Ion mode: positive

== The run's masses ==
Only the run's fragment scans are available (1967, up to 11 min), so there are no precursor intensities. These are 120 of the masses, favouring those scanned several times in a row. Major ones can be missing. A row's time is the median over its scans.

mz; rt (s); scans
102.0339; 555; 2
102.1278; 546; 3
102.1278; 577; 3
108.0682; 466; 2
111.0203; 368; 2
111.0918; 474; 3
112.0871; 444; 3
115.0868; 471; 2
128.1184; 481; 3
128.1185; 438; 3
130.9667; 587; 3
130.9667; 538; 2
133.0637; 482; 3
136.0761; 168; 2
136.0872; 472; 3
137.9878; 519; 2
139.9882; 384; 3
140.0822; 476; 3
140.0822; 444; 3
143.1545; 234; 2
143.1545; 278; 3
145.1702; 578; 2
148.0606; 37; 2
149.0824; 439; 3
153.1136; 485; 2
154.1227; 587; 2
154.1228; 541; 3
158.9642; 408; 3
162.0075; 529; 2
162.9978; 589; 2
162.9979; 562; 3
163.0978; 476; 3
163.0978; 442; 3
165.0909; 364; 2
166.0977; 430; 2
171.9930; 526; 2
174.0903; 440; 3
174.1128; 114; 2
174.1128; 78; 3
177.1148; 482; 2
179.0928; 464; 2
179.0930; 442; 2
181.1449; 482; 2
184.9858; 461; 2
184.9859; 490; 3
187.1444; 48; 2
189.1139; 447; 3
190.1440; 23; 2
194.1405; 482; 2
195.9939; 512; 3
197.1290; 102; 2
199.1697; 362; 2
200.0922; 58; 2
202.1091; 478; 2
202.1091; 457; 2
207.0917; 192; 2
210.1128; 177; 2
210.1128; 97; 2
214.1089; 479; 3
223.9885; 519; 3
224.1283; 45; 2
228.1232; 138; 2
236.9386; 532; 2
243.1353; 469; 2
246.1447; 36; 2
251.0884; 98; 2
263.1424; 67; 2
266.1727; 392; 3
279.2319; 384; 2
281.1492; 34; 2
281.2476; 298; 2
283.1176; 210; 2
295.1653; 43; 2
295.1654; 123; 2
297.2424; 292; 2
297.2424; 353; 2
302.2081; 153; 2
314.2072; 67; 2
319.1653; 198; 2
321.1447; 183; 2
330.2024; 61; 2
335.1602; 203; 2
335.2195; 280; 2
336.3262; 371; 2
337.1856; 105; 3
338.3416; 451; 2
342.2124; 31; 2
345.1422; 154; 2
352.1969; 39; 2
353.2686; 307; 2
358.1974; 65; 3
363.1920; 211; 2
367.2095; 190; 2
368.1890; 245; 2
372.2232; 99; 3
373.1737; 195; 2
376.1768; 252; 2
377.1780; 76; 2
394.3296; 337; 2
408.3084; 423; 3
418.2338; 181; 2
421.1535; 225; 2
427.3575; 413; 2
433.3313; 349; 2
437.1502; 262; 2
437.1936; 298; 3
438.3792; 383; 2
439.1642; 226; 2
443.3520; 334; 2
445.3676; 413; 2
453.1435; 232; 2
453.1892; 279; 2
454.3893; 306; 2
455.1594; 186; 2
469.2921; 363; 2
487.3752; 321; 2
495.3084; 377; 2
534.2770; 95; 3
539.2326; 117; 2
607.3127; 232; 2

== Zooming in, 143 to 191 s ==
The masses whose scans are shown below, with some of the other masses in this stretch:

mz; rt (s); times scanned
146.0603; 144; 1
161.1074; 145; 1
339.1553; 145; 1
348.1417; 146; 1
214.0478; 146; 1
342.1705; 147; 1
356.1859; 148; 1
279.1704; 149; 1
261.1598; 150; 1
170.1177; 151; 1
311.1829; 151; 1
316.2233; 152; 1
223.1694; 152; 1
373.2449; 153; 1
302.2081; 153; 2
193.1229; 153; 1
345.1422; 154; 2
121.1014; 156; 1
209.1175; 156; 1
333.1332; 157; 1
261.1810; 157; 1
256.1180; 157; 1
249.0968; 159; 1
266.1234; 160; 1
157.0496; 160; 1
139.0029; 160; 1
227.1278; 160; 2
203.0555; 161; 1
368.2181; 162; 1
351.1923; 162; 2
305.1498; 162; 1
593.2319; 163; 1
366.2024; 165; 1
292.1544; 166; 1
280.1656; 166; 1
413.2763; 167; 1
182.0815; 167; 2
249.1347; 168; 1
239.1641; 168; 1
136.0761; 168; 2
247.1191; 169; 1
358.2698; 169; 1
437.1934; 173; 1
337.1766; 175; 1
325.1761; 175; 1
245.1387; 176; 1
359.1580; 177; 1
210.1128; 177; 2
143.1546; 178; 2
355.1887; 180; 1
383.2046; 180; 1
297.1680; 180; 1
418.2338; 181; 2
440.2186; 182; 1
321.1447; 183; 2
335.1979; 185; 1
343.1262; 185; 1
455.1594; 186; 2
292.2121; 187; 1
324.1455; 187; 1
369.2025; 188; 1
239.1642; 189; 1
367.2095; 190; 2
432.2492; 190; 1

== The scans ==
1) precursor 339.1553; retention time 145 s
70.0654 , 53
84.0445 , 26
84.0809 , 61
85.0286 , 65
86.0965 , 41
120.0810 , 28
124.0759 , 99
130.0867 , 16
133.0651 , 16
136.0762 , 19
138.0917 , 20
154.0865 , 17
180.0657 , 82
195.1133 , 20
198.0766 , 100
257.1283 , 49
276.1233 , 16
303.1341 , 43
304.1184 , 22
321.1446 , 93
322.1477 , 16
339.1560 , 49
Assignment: C16H23N2O6+ fits the precursor's mass; [M+H]+ of C16H22N2O6. Structure not assigned.
Annotated peaks:
  70.0654 C4H8N+
  84.0445 C4H6NO+
  84.0809 C5H10N+
  85.0286 C4H5O2+
  86.0965 C5H12N+
  120.0810 C8H10N+
  124.0759 C7H10NO+
  130.0867 C6H12NO2+
  133.0651 C9H9O+
  136.0762 C8H10NO+
  138.0917 C8H12NO+
  154.0865 C8H12NO2+
  180.0657 C9H10NO3+
  195.1133 C10H15N2O2+
  198.0766 C9H12NO4+
  257.1283 C15H17N2O2+
  276.1233 C15H18NO4+
  303.1341 C16H19N2O4+
  304.1184 C16H18NO5+
  321.1446 C16H21N2O5+
  339.1560 C16H23N2O6+ precursor

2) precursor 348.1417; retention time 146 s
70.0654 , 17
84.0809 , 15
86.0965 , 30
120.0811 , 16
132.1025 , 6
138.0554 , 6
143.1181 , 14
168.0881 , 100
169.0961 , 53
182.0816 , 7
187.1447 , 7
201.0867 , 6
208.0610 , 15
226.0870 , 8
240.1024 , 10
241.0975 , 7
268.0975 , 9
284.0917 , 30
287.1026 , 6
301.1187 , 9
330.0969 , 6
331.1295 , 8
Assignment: Ion formula probably C16H23NNaO6+. This ion alone may not settle the call.

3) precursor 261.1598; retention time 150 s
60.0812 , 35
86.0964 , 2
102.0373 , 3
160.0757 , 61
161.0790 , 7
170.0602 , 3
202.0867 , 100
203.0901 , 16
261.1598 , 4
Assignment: Composition C15H21N2O2+; not identified further. Class: Carboxylic acids and derivatives.
Annotated peaks:
  60.0812 C3H10N+
  160.0757 C10H10NO+
  202.0867 C12H12NO2+
  261.1598 C15H21N2O2+ precursor

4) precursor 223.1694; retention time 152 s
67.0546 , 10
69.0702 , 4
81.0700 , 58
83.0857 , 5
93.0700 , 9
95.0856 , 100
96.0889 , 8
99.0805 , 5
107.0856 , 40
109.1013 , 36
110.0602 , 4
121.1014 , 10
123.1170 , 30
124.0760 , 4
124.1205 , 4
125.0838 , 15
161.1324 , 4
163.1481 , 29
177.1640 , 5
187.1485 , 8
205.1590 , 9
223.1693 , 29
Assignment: Composition C14H23O2+; not identified further.
Annotated peaks:
  67.0546 C5H7+
  69.0702 C5H9+
  81.0700 C6H9+
  83.0857 C6H11+
  93.0700 C7H9+
  95.0856 C7H11+
  99.0805 C6H11O+
  107.0856 C8H11+
  109.1013 C8H13+
  121.1014 C9H13+
  123.1170 C9H15+
  163.1481 C12H19+
  177.1640 C13H21+
  187.1485 C14H19+
  205.1590 C14H21O+
  223.1693 C14H23O2+ precursor

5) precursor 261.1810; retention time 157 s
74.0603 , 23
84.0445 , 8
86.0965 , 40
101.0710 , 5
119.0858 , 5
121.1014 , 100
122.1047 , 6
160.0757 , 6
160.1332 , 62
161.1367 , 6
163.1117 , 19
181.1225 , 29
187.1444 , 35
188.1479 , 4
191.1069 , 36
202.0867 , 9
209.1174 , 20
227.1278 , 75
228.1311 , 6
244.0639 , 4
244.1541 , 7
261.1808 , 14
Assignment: Composition C12H25N2O4+; not identified further.
Annotated peaks:
  74.0603 C3H8NO+
  84.0445 C4H6NO+
  86.0965 C5H12N+
  101.0710 C4H9N2O+
  119.0858 C9H11+
  121.1014 C9H13+
  160.1332 C8H18NO2+
  163.1117 C11H15O+
  181.1225 C11H17O2+
  187.1444 C9H19N2O2+
  244.1541 C12H22NO4+
  261.1808 C12H25N2O4+ precursor

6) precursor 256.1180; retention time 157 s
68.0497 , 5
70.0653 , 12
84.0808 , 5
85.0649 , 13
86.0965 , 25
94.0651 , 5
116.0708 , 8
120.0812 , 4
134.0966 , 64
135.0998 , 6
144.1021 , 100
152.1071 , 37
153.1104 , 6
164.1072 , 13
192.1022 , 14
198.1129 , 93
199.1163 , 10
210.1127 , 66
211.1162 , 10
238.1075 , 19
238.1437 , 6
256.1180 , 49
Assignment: C12H18NO5+; most likely C12H17NO5 as [M+H]+. No structure assigned.
Annotated peaks:
  68.0497 C4H6N+
  70.0653 C4H8N+
  84.0808 C5H10N+
  85.0649 C5H9O+
  86.0965 C5H12N+
  94.0651 C6H8N+
  116.0708 C5H10NO2+
  120.0812 C8H10N+
  134.0966 C9H12N+
  144.1021 C7H14NO2+
  152.1071 C9H14NO+
  164.1072 C10H14NO+
  192.1022 C11H14NO2+
  198.1129 C10H16NO3+
  210.1127 C11H16NO3+
  238.1075 C12H16NO4+
  256.1180 C12H18NO5+ precursor

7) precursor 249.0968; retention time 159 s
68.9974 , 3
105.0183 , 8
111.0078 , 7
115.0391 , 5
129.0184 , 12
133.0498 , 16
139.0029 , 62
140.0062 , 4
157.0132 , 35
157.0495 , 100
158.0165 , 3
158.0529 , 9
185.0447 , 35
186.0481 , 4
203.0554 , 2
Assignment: C10H17O7+; most likely C10H16O7 as [M+H]+. No structure assigned.
Annotated peaks:
  105.0183 C3H5O4+
  111.0078 C5H3O3+
  115.0391 C5H7O3+
  129.0184 C5H5O4+
  133.0498 C5H9O4+
  157.0495 C7H9O4+
  185.0447 C8H9O5+

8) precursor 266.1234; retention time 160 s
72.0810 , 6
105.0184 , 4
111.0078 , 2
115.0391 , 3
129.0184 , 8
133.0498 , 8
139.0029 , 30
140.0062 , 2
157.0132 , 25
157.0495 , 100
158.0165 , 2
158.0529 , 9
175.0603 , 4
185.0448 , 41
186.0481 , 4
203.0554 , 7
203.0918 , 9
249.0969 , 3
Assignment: Appears at about the same time as scan 7, and together they fit one molecule, C10H16O7, as [M+H]+ there and [M+NH4]+ here. The ion is then C10H20NO7+.
Annotated peaks:
  105.0184 C3H5O4+
  129.0184 C5H5O4+
  133.0498 C5H9O4+
  157.0495 C7H9O4+
  185.0448 C8H9O5+
  203.0554 C8H11O6+
  203.0918 C9H15O5+
Structure candidates for C10H16O7 [M+NH4]+, most likely first:
  CCOC(=O)CC(O)(CC(=O)OCC)C(=O)O 24%
  5-ethoxy-3-ethoxycarbonyl-3-hydroxy-5-oxopentanoic acid, CCOC(=O)CC(O)(CC(=O)O)C(=O)OCC 18%
  2-ethoxy-3-(2-ethoxy-2-oxoethyl)butanedioic acid, CCOC(=O)CC(C(=O)O)C(OCC)C(=O)O 4%
  2-ethoxy-2-(2-ethoxy-2-oxoethyl)butanedioic acid, CCOC(=O)CC(CC(=O)O)(OCC)C(=O)O 3%
  not listed 51%

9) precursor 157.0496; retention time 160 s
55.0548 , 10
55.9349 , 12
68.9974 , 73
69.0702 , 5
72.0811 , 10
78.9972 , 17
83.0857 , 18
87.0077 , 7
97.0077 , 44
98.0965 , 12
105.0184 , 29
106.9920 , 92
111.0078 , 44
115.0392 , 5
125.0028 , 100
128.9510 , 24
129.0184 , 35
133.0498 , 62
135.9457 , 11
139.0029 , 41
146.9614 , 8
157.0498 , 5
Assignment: Composition C7H9O4+; not identified further. May be an in-source fragment. Some main peaks are unassigned, so the spectrum may be mixed.

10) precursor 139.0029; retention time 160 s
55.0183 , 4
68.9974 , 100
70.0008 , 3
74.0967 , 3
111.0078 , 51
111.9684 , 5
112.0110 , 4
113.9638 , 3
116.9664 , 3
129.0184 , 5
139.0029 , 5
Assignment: Composition C6H3O4+; not identified further. May be an in-source fragment.
Annotated peaks:
  55.0183 C3H3O+
  68.9974 C3HO2+
  111.0078 C5H3O3+
  139.0029 C6H3O4+ precursor

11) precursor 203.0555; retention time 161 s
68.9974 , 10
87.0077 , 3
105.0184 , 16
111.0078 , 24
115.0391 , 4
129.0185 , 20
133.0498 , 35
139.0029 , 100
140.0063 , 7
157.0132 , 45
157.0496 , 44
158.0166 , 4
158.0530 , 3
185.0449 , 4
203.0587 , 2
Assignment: C8H11O6+; most likely C8H10O6 as [M+H]+. No structure assigned.
Annotated peaks:
  68.9974 C3HO2+
  105.0184 C3H5O4+
  111.0078 C5H3O3+
  115.0391 C5H7O3+
  129.0185 C5H5O4+
  133.0498 C5H9O4+
  157.0132 C6H5O5+
  157.0496 C7H9O4+
  185.0449 C8H9O5+
Structure candidates for C8H10O6 [M+H]+, most likely first:
  Ethyl aconitate, CCOC(=O)C=C(CC(=O)O)C(=O)O 24%
  3-ethoxycarbonylpent-2-enedioic acid, CCOC(=O)C(=CC(=O)O)CC(=O)O 5%
  CCOC(=O)CC(=O)CC(=O)C(=O)O (in silico) 5%
  2-(3-ethoxy-3-oxopropylidene)propanedioic acid, CCOC(=O)CC=C(C(=O)O)C(=O)O 3%
  not listed 63%

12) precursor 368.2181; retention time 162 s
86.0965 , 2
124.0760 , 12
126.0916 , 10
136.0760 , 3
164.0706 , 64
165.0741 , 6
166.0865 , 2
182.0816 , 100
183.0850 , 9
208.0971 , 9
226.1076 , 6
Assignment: Ion formula probably C18H30N3O5+. This ion alone may not settle the call.
Annotated peaks:
  124.0760 C7H10NO+
  126.0916 C7H12NO+
  164.0706 C9H10NO2+
  182.0816 C9H12NO3+
  208.0971 C11H14NO3+
  226.1076 C11H16NO4+

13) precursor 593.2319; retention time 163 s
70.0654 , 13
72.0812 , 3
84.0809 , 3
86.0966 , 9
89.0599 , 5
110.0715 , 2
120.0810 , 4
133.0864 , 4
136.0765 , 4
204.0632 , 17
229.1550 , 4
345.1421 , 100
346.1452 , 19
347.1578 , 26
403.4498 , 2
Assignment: By mass alone: 86.0966 C5H12N+, 70.0654 C4H8N+. Ranked ion formulas (unconfirmed): C32H37N2O7S+, score 0.13.

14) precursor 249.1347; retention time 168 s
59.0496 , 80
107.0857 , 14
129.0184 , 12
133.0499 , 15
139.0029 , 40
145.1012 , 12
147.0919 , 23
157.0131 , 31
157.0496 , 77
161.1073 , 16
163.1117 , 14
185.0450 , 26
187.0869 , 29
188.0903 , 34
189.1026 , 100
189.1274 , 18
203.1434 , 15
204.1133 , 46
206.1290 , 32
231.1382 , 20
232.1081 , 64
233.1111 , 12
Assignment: Neutral losses: NH3 to 232.1081, HNCO to 206.1290, CH3NO to 204.1133. By mass alone: 161.1073 C10H13N2+, 147.0919 C9H11N2+, 145.1012 C11H13+, 133.0499 C5H9O4+, 107.0857 C8H11+, 59.0496 C3H7O+.

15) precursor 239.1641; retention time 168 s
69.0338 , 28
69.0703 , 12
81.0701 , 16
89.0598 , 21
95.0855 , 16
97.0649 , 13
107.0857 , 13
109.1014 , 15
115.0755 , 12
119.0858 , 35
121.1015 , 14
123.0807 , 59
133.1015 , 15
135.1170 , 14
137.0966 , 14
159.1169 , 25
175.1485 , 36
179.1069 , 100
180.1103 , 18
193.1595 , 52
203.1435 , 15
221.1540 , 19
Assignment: C14H23O3+; most likely C14H22O3 as [M+H]+. No structure assigned.
Annotated peaks:
  69.0338 C4H5O+
  69.0703 C5H9+
  81.0701 C6H9+
  95.0855 C7H11+
  97.0649 C6H9O+
  107.0857 C8H11+
  109.1014 C8H13+
  115.0755 C6H11O2+
  119.0858 C9H11+
  121.1015 C9H13+
  123.0807 C8H11O+
  133.1015 C10H13+
  135.1170 C10H15+
  137.0966 C9H13O+
  159.1169 C12H15+
  175.1485 C13H19+
  179.1069 C11H15O2+
  193.1595 C13H21O+
  203.1435 C14H19O+
  221.1540 C14H21O2+

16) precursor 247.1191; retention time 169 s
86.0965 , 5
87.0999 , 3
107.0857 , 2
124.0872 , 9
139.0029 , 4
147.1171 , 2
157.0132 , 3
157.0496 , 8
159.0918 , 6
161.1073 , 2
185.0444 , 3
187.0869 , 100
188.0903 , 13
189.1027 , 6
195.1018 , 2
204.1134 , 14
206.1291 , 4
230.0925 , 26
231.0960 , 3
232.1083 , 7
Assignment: C12H15N4O2+; most likely C12H14N4O2 as [M+H]+. No structure assigned.
Annotated peaks:
  124.0872 C6H10N3+
  159.0918 C10H11N2+
  187.0869 C11H11N2O+
  189.1027 C11H13N2O+
  204.1134 C11H14N3O+
  230.0925 C12H12N3O2+
Structure candidates, most likely first:
  2-amino-N-carbamoyl-3-(1H-indol-3-yl)propanamide, NC(=O)NC(=O)C(N)Cc1c[nH]c2ccccc12 as [M+H]+ 14%
  2-imino-5-(1H-indol-3-ylmethyl)-5H-1,3-oxazol-4-ol, N=C1N=C(O)C(Cc2c[nH]c3ccccc23)O1 as [M+NH4]+ 9%
  not listed 77%

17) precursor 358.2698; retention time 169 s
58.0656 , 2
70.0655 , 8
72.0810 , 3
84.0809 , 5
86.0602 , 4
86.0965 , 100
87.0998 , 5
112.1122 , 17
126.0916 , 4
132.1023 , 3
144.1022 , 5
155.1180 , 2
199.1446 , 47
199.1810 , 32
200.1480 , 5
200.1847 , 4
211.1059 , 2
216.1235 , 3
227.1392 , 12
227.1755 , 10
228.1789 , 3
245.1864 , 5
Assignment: C18H36N3O4+; most likely C18H35N3O4 as [M+H]+. No structure assigned.
Annotated peaks:
  70.0655 C4H8N+
  84.0809 C5H10N+
  86.0965 C5H12N+
  112.1122 C7H14N+
  126.0916 C7H12NO+
  144.1022 C7H14NO2+
  199.1446 C10H19N2O2+
  199.1810 C11H23N2O+
  227.1392 C11H19N2O3+
  227.1755 C12H23N2O2+
  245.1864 C12H25N2O3+
Structure candidates for C18H35N3O4 [M+H]+, most likely first:
  Leu-leu-leu, CC(C)CC(N)C(=O)NC(CC(C)C)C(=O)NC(CC(C)C)C(=O)O 13%
  not listed 87%

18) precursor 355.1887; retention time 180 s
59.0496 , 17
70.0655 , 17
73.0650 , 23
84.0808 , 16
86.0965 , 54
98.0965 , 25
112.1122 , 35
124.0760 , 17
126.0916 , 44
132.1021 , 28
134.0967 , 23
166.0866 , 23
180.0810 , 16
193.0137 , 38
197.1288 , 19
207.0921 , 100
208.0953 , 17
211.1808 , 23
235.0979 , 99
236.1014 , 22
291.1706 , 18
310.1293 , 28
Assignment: By mass alone: 166.0866 C9H12NO2+, 134.0967 C9H12N+, 132.1021 C6H14NO2+, 126.0916 C7H12NO+, 124.0760 C7H10NO+, 112.1122 C7H14N+, 98.0965 C6H12N+, 86.0965 C5H12N+, 84.0808 C5H10N+, 73.0650 C4H9O+, 70.0655 C4H8N+, 59.0496 C3H7O+.

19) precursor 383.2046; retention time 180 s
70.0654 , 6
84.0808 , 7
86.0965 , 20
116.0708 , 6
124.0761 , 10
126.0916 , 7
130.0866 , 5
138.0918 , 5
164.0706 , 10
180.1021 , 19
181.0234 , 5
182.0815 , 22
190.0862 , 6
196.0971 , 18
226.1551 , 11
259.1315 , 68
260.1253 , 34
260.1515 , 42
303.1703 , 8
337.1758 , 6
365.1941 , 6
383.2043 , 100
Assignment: By mass alone: 138.0918 C8H12NO+, 130.0866 C6H12NO2+, 126.0916 C7H12NO+, 124.0761 C7H10NO+, 116.0708 C5H10NO2+, 86.0965 C5H12N+, 84.0808 C5H10N+, 70.0654 C4H8N+.

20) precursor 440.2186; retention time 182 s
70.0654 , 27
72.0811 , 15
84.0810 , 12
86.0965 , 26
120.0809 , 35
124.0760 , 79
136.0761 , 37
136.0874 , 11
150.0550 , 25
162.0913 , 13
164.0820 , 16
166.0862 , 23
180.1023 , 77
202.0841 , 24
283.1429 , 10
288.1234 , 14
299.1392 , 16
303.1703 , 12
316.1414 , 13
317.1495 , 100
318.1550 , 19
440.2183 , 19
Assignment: By mass alone: 136.0874 C7H10N3+, 136.0761 C8H10NO+, 124.0760 C7H10NO+, 120.0809 C8H10N+, 86.0965 C5H12N+, 84.0810 C5H10N+, 72.0811 C4H10N+, 70.0654 C4H8N+. Ranked ion formulas (unconfirmed): C24H30N3O5+, score 0.35.

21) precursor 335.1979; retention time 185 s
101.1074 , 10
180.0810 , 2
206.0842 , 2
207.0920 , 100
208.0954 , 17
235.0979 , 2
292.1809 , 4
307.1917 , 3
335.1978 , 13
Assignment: C19H23N6+; most likely C19H22N6 as [M+H]+. No structure assigned. Class: Benzene and substituted derivatives.
Annotated peaks:
  101.1074 C5H13N2+
  207.0920 C14H11N2+
  335.1978 C19H23N6+ precursor
Structure candidates for C19H22N6 [M+H]+, most likely first:
  CCCCC(N)=NCc1ccc(-c2ccccc2-c2nn[nH]n2)cc1 29%
  CN1CCN(Cc2ccc(-c3ccccc3-c3nn[nH]n3)cc2)CC1 17%
  not listed 54%

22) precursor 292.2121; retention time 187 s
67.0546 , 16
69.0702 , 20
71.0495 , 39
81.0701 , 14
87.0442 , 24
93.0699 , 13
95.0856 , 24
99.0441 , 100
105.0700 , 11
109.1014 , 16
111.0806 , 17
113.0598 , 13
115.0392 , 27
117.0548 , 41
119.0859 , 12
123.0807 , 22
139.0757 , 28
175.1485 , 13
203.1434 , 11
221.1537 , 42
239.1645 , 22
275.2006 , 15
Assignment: Tentatively the lipid FA 14:1;O3 (C14H26O5, [M+NH4]+).
Annotated peaks:
  67.0546 C5H7+
  69.0702 C5H9+
  71.0495 C4H7O+
  81.0701 C6H9+
  87.0442 C4H7O2+
  93.0699 C7H9+
  95.0856 C7H11+
  99.0441 C5H7O2+
  105.0700 C8H9+
  109.1014 C8H13+
  111.0806 C7H11O+
  113.0598 C6H9O2+
  115.0392 C5H7O3+
  117.0548 C5H9O3+
  119.0859 C9H11+
  123.0807 C8H11O+
  139.0757 C8H11O2+
  175.1485 C13H19+
  203.1434 C14H19O+
  221.1537 C14H21O2+
  239.1645 C14H23O3+

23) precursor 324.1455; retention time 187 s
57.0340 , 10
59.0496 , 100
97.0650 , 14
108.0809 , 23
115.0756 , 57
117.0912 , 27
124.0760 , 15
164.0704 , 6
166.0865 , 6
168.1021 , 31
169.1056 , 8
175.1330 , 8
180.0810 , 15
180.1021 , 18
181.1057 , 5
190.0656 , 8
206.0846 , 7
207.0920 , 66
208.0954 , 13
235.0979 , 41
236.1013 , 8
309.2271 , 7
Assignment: By mass alone: 168.1021 C9H14NO2+, 166.0865 C9H12NO2+, 124.0760 C7H10NO+, 117.0912 C6H13O2+, 115.0756 C6H11O2+, 108.0809 C7H10N+, 97.0650 C6H9O+, 59.0496 C3H7O+, 57.0340 C3H5O+.

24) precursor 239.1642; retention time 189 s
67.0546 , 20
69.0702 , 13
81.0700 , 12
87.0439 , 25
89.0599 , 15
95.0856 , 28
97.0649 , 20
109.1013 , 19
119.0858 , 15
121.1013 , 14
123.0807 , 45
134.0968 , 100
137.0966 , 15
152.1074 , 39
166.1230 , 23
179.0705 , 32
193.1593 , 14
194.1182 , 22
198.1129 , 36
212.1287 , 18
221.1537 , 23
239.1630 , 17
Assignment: Elutes with scan 22, and the two masses fit one molecule, C14H26O5, as [M+NH4]+ there and [M+H-2H2O]+ here. The ion is then C14H23O3+.
Annotated peaks:
  67.0546 C5H7+
  69.0702 C5H9+
  81.0700 C6H9+
  87.0439 C4H7O2+
  95.0856 C7H11+
  97.0649 C6H9O+
  109.1013 C8H13+
  119.0858 C9H11+
  121.1013 C9H13+
  123.0807 C8H11O+
  137.0966 C9H13O+
  193.1593 C13H21O+
  221.1537 C14H21O2+
  239.1630 C14H23O3+ precursor

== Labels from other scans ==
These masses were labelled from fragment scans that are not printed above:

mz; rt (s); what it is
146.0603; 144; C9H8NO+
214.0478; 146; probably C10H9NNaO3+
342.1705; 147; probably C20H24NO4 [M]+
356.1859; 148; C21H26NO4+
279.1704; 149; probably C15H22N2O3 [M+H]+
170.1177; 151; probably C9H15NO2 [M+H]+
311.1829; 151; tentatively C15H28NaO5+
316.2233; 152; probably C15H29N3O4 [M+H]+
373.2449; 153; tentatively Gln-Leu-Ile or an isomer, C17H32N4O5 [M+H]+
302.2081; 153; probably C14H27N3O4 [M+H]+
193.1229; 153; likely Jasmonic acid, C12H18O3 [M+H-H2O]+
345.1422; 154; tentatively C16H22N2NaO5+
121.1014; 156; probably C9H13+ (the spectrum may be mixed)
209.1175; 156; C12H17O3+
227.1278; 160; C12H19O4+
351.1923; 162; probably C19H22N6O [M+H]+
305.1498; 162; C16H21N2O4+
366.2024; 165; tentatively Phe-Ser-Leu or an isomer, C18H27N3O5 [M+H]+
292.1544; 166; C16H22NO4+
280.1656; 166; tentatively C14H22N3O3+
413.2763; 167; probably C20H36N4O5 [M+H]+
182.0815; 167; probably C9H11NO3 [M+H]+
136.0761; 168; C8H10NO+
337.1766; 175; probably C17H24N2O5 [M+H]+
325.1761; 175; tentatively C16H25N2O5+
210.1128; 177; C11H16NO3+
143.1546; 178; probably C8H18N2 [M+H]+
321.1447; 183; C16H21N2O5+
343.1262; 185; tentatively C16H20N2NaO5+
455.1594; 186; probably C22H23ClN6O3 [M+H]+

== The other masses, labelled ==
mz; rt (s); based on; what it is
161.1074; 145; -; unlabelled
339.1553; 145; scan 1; probably C16H22N2O6 [M+H]+
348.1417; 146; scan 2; tentatively C16H23NNaO6+
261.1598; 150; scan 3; C15H21N2O2+
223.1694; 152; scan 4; C14H23O2+
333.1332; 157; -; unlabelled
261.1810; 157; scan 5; C12H25N2O4+
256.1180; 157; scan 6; probably C12H17NO5 [M+H]+
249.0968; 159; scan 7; probably C10H16O7 [M+H]+
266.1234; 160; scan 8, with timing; probably [M+NH4]+ of the molecule that gives 249.0968 (C10H16O7)
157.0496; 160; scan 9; probably C7H9O4+ (the spectrum may be mixed)
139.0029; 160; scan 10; probably C6H3O4+
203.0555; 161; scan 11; probably C8H10O6 [M+H]+
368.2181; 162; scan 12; tentatively C18H30N3O5+
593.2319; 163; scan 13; unlabelled
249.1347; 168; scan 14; unlabelled
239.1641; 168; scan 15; probably C14H22O3 [M+H]+
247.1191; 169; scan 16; probably C12H14N4O2 [M+H]+
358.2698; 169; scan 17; probably C18H35N3O4 [M+H]+
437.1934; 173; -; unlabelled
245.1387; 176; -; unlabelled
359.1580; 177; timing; probably [M+Na]+ of the molecule that gives 337.1766 (C17H24N2O5)
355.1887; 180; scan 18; unlabelled
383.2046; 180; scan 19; unlabelled
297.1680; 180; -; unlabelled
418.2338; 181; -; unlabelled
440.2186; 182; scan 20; unlabelled
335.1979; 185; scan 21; probably C19H22N6 [M+H]+
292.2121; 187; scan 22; tentatively FA 14:1;O3, C14H26O5 [M+NH4]+
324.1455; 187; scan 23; unlabelled
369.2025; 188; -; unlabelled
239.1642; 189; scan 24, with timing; probably [M+H-2H2O]+ of the molecule that gives 292.2121 (tentatively FA 14:1;O3)
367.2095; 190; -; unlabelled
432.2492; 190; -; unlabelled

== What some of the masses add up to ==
- At 159 s, 2 masses probably come from one molecule, C10H16O7: 249.0968 [M+H]+ and 266.1234 [M+NH4]+.
- At 175 s, 2 masses probably come from one molecule, C17H24N2O5: 337.1766 [M+H]+ and 359.1580 [M+Na]+.
- At 187 s, 2 masses probably come from one molecule, tentatively FA 14:1;O3 (C14H26O5): 292.2121 [M+NH4]+ and 239.1642 [M+H-2H2O]+.